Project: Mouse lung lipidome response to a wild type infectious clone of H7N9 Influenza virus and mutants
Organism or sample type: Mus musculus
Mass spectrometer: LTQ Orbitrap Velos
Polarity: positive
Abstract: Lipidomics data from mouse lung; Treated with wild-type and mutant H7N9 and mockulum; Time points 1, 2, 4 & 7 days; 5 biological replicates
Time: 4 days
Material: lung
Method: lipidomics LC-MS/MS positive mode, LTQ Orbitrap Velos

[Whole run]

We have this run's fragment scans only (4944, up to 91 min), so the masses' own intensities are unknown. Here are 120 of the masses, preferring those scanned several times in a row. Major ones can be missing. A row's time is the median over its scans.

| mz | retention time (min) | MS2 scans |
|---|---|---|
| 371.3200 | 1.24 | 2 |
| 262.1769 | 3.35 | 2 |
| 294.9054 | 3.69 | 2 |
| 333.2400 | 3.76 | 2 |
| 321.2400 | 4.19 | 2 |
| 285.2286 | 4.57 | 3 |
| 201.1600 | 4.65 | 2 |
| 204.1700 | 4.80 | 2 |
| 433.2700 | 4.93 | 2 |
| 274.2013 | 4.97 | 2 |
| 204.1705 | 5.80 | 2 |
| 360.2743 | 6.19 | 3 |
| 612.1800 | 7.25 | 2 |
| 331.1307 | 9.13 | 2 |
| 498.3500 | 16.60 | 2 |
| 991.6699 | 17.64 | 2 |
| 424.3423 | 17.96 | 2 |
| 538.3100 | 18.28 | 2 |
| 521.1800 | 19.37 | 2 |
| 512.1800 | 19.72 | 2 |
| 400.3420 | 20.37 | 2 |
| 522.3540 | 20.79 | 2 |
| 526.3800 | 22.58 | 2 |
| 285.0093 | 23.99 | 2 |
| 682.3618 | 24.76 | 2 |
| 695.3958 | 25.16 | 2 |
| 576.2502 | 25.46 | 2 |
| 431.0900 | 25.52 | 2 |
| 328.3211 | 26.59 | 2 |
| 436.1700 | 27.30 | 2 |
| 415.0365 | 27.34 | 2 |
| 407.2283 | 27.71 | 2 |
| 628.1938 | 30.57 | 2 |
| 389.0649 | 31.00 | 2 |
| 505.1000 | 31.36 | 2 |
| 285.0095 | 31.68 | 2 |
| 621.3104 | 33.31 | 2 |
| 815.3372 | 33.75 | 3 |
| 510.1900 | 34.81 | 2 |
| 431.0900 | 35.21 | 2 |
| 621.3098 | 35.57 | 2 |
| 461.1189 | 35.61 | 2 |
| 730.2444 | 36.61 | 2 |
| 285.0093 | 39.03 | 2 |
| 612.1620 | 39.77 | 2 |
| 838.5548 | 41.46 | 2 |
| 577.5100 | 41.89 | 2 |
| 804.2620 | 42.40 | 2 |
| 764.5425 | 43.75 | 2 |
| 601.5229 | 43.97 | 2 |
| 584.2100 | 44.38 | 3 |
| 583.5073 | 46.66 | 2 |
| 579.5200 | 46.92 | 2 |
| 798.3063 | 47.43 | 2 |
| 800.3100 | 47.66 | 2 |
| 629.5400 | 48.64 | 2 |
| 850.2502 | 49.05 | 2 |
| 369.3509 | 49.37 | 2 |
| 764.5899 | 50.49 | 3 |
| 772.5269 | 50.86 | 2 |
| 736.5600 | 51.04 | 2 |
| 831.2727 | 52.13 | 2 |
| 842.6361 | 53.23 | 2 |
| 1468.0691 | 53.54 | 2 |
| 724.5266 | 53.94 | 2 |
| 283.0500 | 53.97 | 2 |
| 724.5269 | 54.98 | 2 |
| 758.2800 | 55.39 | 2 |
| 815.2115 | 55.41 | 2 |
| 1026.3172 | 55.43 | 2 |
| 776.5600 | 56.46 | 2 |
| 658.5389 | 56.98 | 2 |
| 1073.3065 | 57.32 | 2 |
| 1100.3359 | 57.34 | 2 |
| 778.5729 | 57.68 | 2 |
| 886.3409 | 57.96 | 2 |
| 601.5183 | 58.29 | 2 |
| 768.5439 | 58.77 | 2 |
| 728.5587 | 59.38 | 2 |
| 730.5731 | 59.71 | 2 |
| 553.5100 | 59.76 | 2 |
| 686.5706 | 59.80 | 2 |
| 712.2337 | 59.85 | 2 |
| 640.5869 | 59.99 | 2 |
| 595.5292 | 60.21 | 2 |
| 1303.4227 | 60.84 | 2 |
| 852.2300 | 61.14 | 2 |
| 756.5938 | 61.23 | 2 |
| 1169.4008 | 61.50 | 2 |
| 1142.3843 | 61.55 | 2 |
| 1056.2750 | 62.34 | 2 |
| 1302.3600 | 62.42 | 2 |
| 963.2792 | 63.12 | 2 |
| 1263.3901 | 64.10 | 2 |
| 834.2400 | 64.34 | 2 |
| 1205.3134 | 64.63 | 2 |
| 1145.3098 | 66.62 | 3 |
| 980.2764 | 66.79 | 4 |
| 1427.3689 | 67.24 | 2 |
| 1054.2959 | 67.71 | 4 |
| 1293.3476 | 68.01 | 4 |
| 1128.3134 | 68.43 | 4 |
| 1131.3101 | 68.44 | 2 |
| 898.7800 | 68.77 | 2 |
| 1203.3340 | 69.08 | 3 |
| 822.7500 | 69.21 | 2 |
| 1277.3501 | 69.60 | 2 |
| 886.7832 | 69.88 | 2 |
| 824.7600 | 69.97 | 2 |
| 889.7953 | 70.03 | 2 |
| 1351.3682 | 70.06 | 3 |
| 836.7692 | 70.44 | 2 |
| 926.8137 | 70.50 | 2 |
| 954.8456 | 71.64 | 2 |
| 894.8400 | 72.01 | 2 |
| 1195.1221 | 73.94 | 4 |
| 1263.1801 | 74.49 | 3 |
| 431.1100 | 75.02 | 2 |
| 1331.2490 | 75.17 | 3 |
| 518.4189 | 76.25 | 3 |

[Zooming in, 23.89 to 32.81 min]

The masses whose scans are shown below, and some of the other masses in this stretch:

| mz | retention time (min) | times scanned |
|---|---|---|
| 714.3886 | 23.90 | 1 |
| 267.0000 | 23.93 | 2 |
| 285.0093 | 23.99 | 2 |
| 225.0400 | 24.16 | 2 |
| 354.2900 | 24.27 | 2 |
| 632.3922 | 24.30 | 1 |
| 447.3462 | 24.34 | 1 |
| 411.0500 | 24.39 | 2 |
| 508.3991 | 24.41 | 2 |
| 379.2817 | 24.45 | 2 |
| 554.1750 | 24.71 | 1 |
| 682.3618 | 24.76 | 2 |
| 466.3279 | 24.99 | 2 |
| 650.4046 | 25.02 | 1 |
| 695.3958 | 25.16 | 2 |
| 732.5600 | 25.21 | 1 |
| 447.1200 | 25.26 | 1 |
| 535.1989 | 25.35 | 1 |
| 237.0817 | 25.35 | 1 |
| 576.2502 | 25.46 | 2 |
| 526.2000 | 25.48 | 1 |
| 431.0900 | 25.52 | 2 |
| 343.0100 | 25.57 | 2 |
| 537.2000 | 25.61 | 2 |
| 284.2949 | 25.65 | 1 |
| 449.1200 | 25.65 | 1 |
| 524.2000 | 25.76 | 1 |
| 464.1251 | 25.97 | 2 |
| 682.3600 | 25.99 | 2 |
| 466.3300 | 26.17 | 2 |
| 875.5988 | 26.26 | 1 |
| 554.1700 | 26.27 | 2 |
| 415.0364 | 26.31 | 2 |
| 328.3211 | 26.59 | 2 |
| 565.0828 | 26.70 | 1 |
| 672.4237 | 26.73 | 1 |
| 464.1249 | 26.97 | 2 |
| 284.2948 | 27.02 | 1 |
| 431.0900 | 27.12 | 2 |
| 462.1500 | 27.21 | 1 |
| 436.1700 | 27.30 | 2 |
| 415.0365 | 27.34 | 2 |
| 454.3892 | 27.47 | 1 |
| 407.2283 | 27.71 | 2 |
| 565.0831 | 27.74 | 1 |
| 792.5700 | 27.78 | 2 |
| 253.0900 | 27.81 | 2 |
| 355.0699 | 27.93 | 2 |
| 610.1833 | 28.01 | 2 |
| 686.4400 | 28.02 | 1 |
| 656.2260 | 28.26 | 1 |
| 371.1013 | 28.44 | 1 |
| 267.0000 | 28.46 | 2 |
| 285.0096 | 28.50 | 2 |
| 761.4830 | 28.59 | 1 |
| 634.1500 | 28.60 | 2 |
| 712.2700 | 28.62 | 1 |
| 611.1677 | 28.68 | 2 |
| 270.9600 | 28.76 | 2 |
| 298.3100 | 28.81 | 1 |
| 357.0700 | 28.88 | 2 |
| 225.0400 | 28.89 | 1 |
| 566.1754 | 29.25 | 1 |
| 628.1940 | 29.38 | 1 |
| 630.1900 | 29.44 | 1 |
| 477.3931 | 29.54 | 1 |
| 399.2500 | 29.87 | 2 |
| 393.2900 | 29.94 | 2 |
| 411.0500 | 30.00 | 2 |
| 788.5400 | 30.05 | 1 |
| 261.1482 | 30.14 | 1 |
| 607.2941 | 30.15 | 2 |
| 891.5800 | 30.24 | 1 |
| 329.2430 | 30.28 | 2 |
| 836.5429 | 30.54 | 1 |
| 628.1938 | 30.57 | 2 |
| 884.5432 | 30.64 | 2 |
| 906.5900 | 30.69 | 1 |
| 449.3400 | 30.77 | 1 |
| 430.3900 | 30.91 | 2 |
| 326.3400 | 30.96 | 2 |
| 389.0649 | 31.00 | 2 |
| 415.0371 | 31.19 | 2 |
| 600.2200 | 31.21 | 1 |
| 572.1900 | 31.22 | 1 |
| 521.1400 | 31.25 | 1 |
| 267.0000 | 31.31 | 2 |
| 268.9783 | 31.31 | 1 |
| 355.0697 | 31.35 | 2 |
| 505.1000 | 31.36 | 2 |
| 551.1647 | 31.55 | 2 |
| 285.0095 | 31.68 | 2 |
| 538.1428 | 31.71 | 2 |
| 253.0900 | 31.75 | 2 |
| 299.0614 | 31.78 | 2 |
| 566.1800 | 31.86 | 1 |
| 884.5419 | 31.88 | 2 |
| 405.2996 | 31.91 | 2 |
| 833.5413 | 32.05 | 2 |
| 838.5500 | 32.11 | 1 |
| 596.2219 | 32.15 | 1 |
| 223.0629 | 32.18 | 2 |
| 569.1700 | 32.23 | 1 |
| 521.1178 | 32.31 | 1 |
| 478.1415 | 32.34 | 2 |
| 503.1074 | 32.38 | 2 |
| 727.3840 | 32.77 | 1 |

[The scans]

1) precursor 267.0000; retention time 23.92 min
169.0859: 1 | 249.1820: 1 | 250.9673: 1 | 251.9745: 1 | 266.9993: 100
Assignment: Likely inorganic or metal-containing ion. A better scan would help confirm this.

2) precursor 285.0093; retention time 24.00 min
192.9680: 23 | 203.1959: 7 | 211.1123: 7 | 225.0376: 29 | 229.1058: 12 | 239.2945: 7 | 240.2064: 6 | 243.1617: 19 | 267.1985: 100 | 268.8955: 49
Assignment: Likely inorganic or metal-containing ion. A better scan would help confirm this.

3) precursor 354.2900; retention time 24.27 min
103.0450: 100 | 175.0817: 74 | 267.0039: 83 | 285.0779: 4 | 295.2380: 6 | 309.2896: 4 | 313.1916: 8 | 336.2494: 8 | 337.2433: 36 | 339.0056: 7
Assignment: Likely siloxane background ion. A better scan would help confirm this.

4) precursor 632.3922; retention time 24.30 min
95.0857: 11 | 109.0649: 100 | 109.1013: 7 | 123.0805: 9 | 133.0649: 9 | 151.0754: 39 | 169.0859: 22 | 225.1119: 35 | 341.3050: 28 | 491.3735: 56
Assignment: The ion is C32H59NO9P+. Likely class: Glycerophospholipids.
Assigned peaks:
- m/z 95.0857 C7H11+
- m/z 109.0649 C7H9O+
- m/z 109.1013 C8H13+
- m/z 123.0805 C8H11O+
- m/z 133.0649 C9H9O+
- m/z 151.0754 C9H11O2+
- m/z 169.0859 C9H13O3+
- m/z 225.1119 C12H17O4+
- m/z 341.3050 C21H41O3+
- m/z 491.3735 C30H51O5+ (C2H8NO4P lost)

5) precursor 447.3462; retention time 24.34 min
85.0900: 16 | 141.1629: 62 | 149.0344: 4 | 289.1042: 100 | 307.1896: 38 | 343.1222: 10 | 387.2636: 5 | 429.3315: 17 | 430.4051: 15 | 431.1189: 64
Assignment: Best ion formula, uncertain: C28H47O4+. Some main peaks are unassigned, so the spectrum may be mixed.

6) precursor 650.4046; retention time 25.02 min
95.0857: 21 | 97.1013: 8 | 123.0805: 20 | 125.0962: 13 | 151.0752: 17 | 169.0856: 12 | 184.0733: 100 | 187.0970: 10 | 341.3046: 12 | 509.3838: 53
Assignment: The ion is C32H61NO10P+. Likely class: Glycerophospholipids.
Assigned peaks:
- m/z 95.0857 C7H11+
- m/z 97.1013 C7H13+
- m/z 123.0805 C8H11O+
- m/z 125.0962 C8H13O+
- m/z 151.0752 C9H11O2+
- m/z 169.0856 C9H13O3+
- m/z 184.0733 C5H15NO4P+
- m/z 187.0970 C9H15O4+
- m/z 341.3046 C21H41O3+
- m/z 509.3838 C30H53O6+ (C2H8NO4P lost)

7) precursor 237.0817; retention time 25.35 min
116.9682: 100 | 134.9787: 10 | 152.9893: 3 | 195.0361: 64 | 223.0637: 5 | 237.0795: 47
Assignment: Likely inorganic or metal-containing ion.

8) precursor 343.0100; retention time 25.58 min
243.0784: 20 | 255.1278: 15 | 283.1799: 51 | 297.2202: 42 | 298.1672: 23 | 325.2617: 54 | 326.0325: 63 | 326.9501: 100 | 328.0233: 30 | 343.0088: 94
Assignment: Likely inorganic or metal-containing ion. A better scan would help confirm this.

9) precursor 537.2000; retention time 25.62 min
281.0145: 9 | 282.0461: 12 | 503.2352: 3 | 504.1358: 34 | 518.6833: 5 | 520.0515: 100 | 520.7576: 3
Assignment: Likely siloxane background ion. A better scan would help confirm this.

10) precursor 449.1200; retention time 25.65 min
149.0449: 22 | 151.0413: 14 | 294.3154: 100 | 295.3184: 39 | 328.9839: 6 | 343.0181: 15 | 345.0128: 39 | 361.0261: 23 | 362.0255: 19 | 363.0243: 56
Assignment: Likely metal adduct ion.

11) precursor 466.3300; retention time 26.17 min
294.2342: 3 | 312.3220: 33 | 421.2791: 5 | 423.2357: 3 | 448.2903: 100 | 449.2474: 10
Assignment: The ion is C23H49NO6P+. A better scan would help confirm this.

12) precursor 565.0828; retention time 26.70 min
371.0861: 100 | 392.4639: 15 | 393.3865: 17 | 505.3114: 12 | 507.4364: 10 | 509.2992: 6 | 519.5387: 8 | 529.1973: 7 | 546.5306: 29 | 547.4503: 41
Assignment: Best ion formula, uncertain: C16H27N2O16P2+.

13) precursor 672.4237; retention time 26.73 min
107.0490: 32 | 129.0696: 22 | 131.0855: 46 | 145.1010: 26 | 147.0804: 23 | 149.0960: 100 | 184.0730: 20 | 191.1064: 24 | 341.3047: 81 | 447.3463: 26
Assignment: Fragments with one fitting formula: 149.0960 C10H13O+, 145.1010 C11H13+, 131.0855 C10H11+, 129.0696 C10H9+. Ranked ion formulas (unconfirmed): C35H63NO9P+ 0.30; C42H58NO6+ 0.11.

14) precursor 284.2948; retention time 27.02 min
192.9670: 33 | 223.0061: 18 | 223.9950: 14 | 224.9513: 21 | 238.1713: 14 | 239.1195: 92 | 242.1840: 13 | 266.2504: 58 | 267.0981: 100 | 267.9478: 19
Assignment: Best ion formula, uncertain: C18H38NO+. Some main peaks are unassigned, so the spectrum may be mixed.

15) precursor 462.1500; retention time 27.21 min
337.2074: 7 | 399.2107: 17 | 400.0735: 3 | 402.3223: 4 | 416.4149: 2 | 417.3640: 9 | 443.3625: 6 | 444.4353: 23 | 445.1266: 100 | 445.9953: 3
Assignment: Ranked ion formulas (unconfirmed): C22H28N3O4S2+ 0.30.

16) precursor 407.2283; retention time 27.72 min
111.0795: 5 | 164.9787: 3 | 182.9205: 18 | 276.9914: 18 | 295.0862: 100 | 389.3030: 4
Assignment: The ion is C20H39O4S2+. A better scan would help confirm this. Some main peaks are unassigned, so the spectrum may be mixed.

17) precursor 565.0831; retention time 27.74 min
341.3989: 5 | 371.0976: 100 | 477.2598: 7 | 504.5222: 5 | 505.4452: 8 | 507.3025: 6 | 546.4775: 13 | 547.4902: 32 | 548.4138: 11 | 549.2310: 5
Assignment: Best ion formula, uncertain: C16H27N2O16P2+.

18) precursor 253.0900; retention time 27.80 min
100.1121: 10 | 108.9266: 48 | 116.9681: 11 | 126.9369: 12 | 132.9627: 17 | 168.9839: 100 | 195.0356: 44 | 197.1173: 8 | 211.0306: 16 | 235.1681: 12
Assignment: Unassigned.

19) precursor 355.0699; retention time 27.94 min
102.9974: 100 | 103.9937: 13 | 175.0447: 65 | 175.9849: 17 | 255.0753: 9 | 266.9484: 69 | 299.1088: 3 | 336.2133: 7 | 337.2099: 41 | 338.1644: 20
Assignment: Likely siloxane background ion. A better scan would help confirm this.

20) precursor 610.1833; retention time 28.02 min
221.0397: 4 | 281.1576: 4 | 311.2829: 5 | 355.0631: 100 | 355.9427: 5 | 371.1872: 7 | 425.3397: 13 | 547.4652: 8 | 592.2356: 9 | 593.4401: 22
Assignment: Likely siloxane background ion. A better scan would help confirm this.

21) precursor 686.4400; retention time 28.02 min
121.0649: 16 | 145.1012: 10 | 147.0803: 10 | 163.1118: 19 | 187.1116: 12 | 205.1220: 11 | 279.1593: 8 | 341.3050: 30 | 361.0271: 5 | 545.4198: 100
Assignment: Precursor loses C2H8NO4P to 545.4198. Fragments with one fitting formula: 163.1118 C11H15O+, 145.1012 C11H13+, 121.0649 C8H9O+. Ranked ion formulas (unconfirmed): C35H64N3O8S+ 0.40.

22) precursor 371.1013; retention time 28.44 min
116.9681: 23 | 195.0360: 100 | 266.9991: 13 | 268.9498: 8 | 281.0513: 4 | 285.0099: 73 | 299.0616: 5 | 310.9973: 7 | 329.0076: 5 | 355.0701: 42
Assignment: Likely siloxane background ion.

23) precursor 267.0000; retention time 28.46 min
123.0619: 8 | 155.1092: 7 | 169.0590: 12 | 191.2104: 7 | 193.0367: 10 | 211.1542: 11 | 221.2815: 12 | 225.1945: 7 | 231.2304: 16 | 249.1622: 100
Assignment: Likely inorganic or metal-containing ion. A better scan would help confirm this.

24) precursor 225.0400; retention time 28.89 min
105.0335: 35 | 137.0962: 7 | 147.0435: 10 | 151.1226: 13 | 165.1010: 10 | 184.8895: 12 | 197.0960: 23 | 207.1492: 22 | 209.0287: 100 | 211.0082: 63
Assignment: Unassigned.

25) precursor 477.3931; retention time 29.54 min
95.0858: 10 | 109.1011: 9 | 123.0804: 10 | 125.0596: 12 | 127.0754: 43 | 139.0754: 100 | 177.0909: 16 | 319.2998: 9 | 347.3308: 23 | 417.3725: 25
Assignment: The ion is C30H53O4+.
Assigned peaks:
- m/z 95.0858 C7H11+
- m/z 109.1011 C8H13+
- m/z 123.0804 C8H11O+
- m/z 125.0596 C7H9O2+
- m/z 127.0754 C7H11O2+
- m/z 139.0754 C8H11O2+
- m/z 177.0909 C11H13O2+
- m/z 319.2998 C22H39O+ (C8H14O3 lost)
- m/z 347.3308 C24H43O+ (C6H10O3 lost)
- m/z 417.3725 C28H49O2+ (C2H4O2 lost)

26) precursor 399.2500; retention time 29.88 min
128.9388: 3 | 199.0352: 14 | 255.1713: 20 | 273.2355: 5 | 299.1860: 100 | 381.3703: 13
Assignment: The ion is C18H40O7P+. A better scan would help confirm this.

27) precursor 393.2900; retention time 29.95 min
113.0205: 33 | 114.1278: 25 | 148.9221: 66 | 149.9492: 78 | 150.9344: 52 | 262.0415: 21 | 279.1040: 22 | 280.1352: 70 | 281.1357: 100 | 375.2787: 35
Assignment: Precursor loses H2O to 375.2787. Fragments with one fitting formula: 114.1278 C7H16N+.

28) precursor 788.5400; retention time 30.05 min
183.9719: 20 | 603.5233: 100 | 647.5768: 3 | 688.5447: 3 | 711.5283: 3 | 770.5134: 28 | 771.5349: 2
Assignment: Likely formula C42H78NO10P ([M+H]+, ion C42H79NO10P+). Likely class: Glycerophospholipids. A better scan would help confirm this.
Assigned peaks:
- m/z 603.5233 C38H69NO4+•

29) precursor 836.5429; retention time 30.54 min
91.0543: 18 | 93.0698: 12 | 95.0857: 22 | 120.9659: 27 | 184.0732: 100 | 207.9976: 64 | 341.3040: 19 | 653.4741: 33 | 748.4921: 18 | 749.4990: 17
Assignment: [M+H]+ of PS 40:6, C46H78NO10P.
Assigned peaks:
- m/z 91.0543 C7H7+
- m/z 93.0698 C7H9+
- m/z 95.0857 C7H11+
- m/z 184.0732 C5H15NO4P+
- m/z 341.3040 C21H41O3+
- m/z 653.4741 C34H70O9P+ (C12H9NO lost)
- m/z 748.4921 C42H71NO8P+ (C4H8O2 lost)

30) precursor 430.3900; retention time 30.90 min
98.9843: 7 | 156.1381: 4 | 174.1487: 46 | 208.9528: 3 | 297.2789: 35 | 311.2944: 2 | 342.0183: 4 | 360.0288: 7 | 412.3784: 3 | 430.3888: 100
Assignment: Likely formula C25H51NO4 ([M+H]+, ion C25H52NO4+). Likely class: Fatty Acyls.
Assigned peaks:
- m/z 156.1381 C9H18NO+
- m/z 174.1487 C9H20NO2+
- m/z 297.2789 C19H37O2+ (C6H15NO2 lost)
- m/z 311.2944 C20H39O2+ (C5H13NO2 lost)
- m/z 412.3784 C25H50NO3+ (H2O lost)
- m/z 430.3888 C25H52NO4+ (precursor)
Possible structures for C25H51NO4 [M+H]+ (probability):
- CCCCCCCCCCCCCCCC(=O)OC(C)CN(CC(C)O)CC(C)O (in silico) (17%)
- none of these (83%)

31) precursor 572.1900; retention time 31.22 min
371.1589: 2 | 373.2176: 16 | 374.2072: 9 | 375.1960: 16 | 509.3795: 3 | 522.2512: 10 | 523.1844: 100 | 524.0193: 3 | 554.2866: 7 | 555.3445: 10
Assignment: Ranked ion formulas (unconfirmed): C32H30NO9+ 0.32; C24H34N3O11S+ 0.13.

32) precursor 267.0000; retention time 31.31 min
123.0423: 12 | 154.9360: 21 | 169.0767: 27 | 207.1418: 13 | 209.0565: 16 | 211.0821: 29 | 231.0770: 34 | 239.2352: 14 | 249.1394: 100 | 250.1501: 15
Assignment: Likely inorganic or metal-containing ion. A better scan would help confirm this.

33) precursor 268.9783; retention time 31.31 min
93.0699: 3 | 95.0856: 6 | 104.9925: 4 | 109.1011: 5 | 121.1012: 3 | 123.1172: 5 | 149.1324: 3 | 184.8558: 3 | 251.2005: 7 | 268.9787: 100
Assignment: No annotation.

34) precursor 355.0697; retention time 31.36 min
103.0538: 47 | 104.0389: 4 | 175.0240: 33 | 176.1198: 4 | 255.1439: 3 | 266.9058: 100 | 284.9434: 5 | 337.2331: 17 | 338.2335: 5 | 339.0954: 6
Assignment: Likely siloxane background ion. A better scan would help confirm this.

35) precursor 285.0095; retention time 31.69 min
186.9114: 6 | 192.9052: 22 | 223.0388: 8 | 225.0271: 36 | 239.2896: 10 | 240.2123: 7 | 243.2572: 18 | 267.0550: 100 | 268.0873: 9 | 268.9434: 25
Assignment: Likely inorganic or metal-containing ion. A better scan would help confirm this.

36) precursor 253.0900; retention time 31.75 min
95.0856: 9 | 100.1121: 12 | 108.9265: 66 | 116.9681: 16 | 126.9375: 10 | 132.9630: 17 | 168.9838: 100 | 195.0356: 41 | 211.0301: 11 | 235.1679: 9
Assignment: Fragments with one fitting formula: 95.0856 C7H11+.

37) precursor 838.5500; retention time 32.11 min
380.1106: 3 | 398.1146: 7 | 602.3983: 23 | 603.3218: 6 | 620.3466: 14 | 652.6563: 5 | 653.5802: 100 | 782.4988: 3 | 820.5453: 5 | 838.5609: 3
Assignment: A weak lead: PS 40:6, C46H78NO10P, [M+H]+. The selected precursor is its M+2 isotope peak.

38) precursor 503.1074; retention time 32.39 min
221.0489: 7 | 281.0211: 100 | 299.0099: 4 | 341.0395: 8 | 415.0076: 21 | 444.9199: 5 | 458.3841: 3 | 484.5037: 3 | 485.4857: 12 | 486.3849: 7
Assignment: Likely siloxane background ion. A better scan would help confirm this.

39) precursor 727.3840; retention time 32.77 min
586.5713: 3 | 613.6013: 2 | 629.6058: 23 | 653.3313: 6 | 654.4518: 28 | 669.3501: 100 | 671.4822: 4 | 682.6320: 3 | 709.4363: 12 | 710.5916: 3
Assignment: No confident match or formula.

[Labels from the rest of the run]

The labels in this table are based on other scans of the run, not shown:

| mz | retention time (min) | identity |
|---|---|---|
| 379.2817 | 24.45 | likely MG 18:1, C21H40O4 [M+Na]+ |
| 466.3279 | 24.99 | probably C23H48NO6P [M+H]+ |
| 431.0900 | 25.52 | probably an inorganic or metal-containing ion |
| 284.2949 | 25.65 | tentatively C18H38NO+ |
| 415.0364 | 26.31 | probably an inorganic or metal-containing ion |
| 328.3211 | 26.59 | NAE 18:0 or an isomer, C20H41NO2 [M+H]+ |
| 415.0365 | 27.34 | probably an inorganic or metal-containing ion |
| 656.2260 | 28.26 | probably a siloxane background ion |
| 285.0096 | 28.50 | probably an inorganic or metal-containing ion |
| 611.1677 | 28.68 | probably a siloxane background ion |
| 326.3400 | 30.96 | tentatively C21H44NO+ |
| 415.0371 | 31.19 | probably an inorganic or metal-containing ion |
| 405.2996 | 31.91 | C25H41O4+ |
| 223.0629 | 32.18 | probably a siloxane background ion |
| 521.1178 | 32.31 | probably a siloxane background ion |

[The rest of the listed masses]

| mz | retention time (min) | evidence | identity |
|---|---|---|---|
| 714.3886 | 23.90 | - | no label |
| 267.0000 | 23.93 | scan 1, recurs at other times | probably an inorganic or metal-containing ion (perhaps background, or a peak's tail) |
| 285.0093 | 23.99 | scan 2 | probably an inorganic or metal-containing ion |
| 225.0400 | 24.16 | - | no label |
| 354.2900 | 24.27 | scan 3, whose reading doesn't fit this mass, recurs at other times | no label (perhaps background, or a peak's tail) |
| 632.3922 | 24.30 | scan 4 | C32H59NO9P+ |
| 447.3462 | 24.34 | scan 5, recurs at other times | tentatively C28H47O4+ (the spectrum may be mixed) (perhaps background, or a peak's tail) |
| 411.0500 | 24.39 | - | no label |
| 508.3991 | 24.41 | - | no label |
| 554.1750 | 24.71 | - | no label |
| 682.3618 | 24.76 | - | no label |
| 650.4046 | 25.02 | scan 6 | C32H61NO10P+ |
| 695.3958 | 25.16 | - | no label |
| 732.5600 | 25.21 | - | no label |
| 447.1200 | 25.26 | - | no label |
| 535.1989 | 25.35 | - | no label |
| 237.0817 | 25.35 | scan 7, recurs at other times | probably an inorganic or metal-containing ion (perhaps background, or a peak's tail) |
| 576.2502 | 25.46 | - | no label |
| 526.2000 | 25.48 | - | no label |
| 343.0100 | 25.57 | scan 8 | probably an inorganic or metal-containing ion |
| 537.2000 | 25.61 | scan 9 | probably a siloxane background ion |
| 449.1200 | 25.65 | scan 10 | probably a metal adduct ion |
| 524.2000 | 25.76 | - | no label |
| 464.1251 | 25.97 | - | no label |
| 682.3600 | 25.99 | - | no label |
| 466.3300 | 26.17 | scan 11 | probably C23H49NO6P+ |
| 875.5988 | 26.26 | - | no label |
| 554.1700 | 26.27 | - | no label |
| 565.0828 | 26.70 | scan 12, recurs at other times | tentatively C16H27N2O16P2+ (perhaps background, or a peak's tail) |
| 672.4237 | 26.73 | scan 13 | no label |
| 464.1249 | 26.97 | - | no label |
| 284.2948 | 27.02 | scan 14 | tentatively C18H38NO+ (the spectrum may be mixed) |
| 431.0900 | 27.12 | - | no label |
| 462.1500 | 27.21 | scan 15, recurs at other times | no label (perhaps background, or a peak's tail) |
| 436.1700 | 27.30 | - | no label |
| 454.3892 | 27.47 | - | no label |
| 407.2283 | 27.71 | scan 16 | probably C20H39O4S2+ (the spectrum may be mixed) |
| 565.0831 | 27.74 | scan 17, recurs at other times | tentatively C16H27N2O16P2+ (perhaps background, or a peak's tail) |
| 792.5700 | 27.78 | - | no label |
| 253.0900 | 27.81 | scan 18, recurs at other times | no label (perhaps background, or a peak's tail) |
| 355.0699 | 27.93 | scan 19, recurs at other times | probably a siloxane background ion (perhaps background, or a peak's tail) |
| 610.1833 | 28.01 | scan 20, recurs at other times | probably a siloxane background ion (perhaps background, or a peak's tail) |
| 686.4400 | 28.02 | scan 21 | no label |
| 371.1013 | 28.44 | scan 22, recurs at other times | probably a siloxane background ion (perhaps background, or a peak's tail) |
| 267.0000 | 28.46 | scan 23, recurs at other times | probably an inorganic or metal-containing ion (perhaps background, or a peak's tail) |
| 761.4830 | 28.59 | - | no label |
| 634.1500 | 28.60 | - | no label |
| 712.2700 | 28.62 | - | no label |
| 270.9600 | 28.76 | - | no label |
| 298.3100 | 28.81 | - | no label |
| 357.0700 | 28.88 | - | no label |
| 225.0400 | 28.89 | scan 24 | no label |
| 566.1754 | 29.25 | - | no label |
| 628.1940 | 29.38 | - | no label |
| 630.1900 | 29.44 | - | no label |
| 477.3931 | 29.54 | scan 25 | C30H53O4+ |
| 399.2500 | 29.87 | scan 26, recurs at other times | probably C18H40O7P+ (perhaps background, or a peak's tail) |
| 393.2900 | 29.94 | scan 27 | no label |
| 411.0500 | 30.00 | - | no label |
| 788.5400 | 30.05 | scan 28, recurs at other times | probably C42H78NO10P [M+H]+ (perhaps background, or a peak's tail) |
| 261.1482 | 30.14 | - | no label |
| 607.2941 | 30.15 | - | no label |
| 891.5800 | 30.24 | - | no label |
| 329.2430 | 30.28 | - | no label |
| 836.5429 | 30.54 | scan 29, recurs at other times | PS 40:6, C46H78NO10P [M+H]+ (perhaps background, or a peak's tail) |
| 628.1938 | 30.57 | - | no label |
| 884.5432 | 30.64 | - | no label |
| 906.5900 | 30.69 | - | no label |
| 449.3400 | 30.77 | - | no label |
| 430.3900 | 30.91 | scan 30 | probably C25H51NO4 [M+H]+ |
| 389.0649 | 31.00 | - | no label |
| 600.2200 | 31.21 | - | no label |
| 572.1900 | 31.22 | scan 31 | no label |
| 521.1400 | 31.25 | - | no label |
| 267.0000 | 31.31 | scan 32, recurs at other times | probably an inorganic or metal-containing ion (perhaps background, or a peak's tail) |
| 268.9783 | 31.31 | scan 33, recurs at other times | no label (perhaps background, or a peak's tail) |
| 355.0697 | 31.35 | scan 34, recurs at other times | probably a siloxane background ion (perhaps background, or a peak's tail) |
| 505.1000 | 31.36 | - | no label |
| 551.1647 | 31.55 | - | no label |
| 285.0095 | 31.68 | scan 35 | probably an inorganic or metal-containing ion |
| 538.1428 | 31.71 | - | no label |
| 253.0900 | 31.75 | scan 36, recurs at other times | no label (perhaps background, or a peak's tail) |
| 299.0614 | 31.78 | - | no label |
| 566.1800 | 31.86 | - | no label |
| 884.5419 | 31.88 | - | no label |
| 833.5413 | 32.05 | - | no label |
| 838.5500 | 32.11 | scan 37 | perhaps an isotope peak of C46H79NO10P+ |
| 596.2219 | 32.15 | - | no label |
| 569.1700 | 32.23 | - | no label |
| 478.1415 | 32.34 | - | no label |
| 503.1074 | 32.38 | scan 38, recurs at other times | probably a siloxane background ion (perhaps background, or a peak's tail) |
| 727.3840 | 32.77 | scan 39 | no label |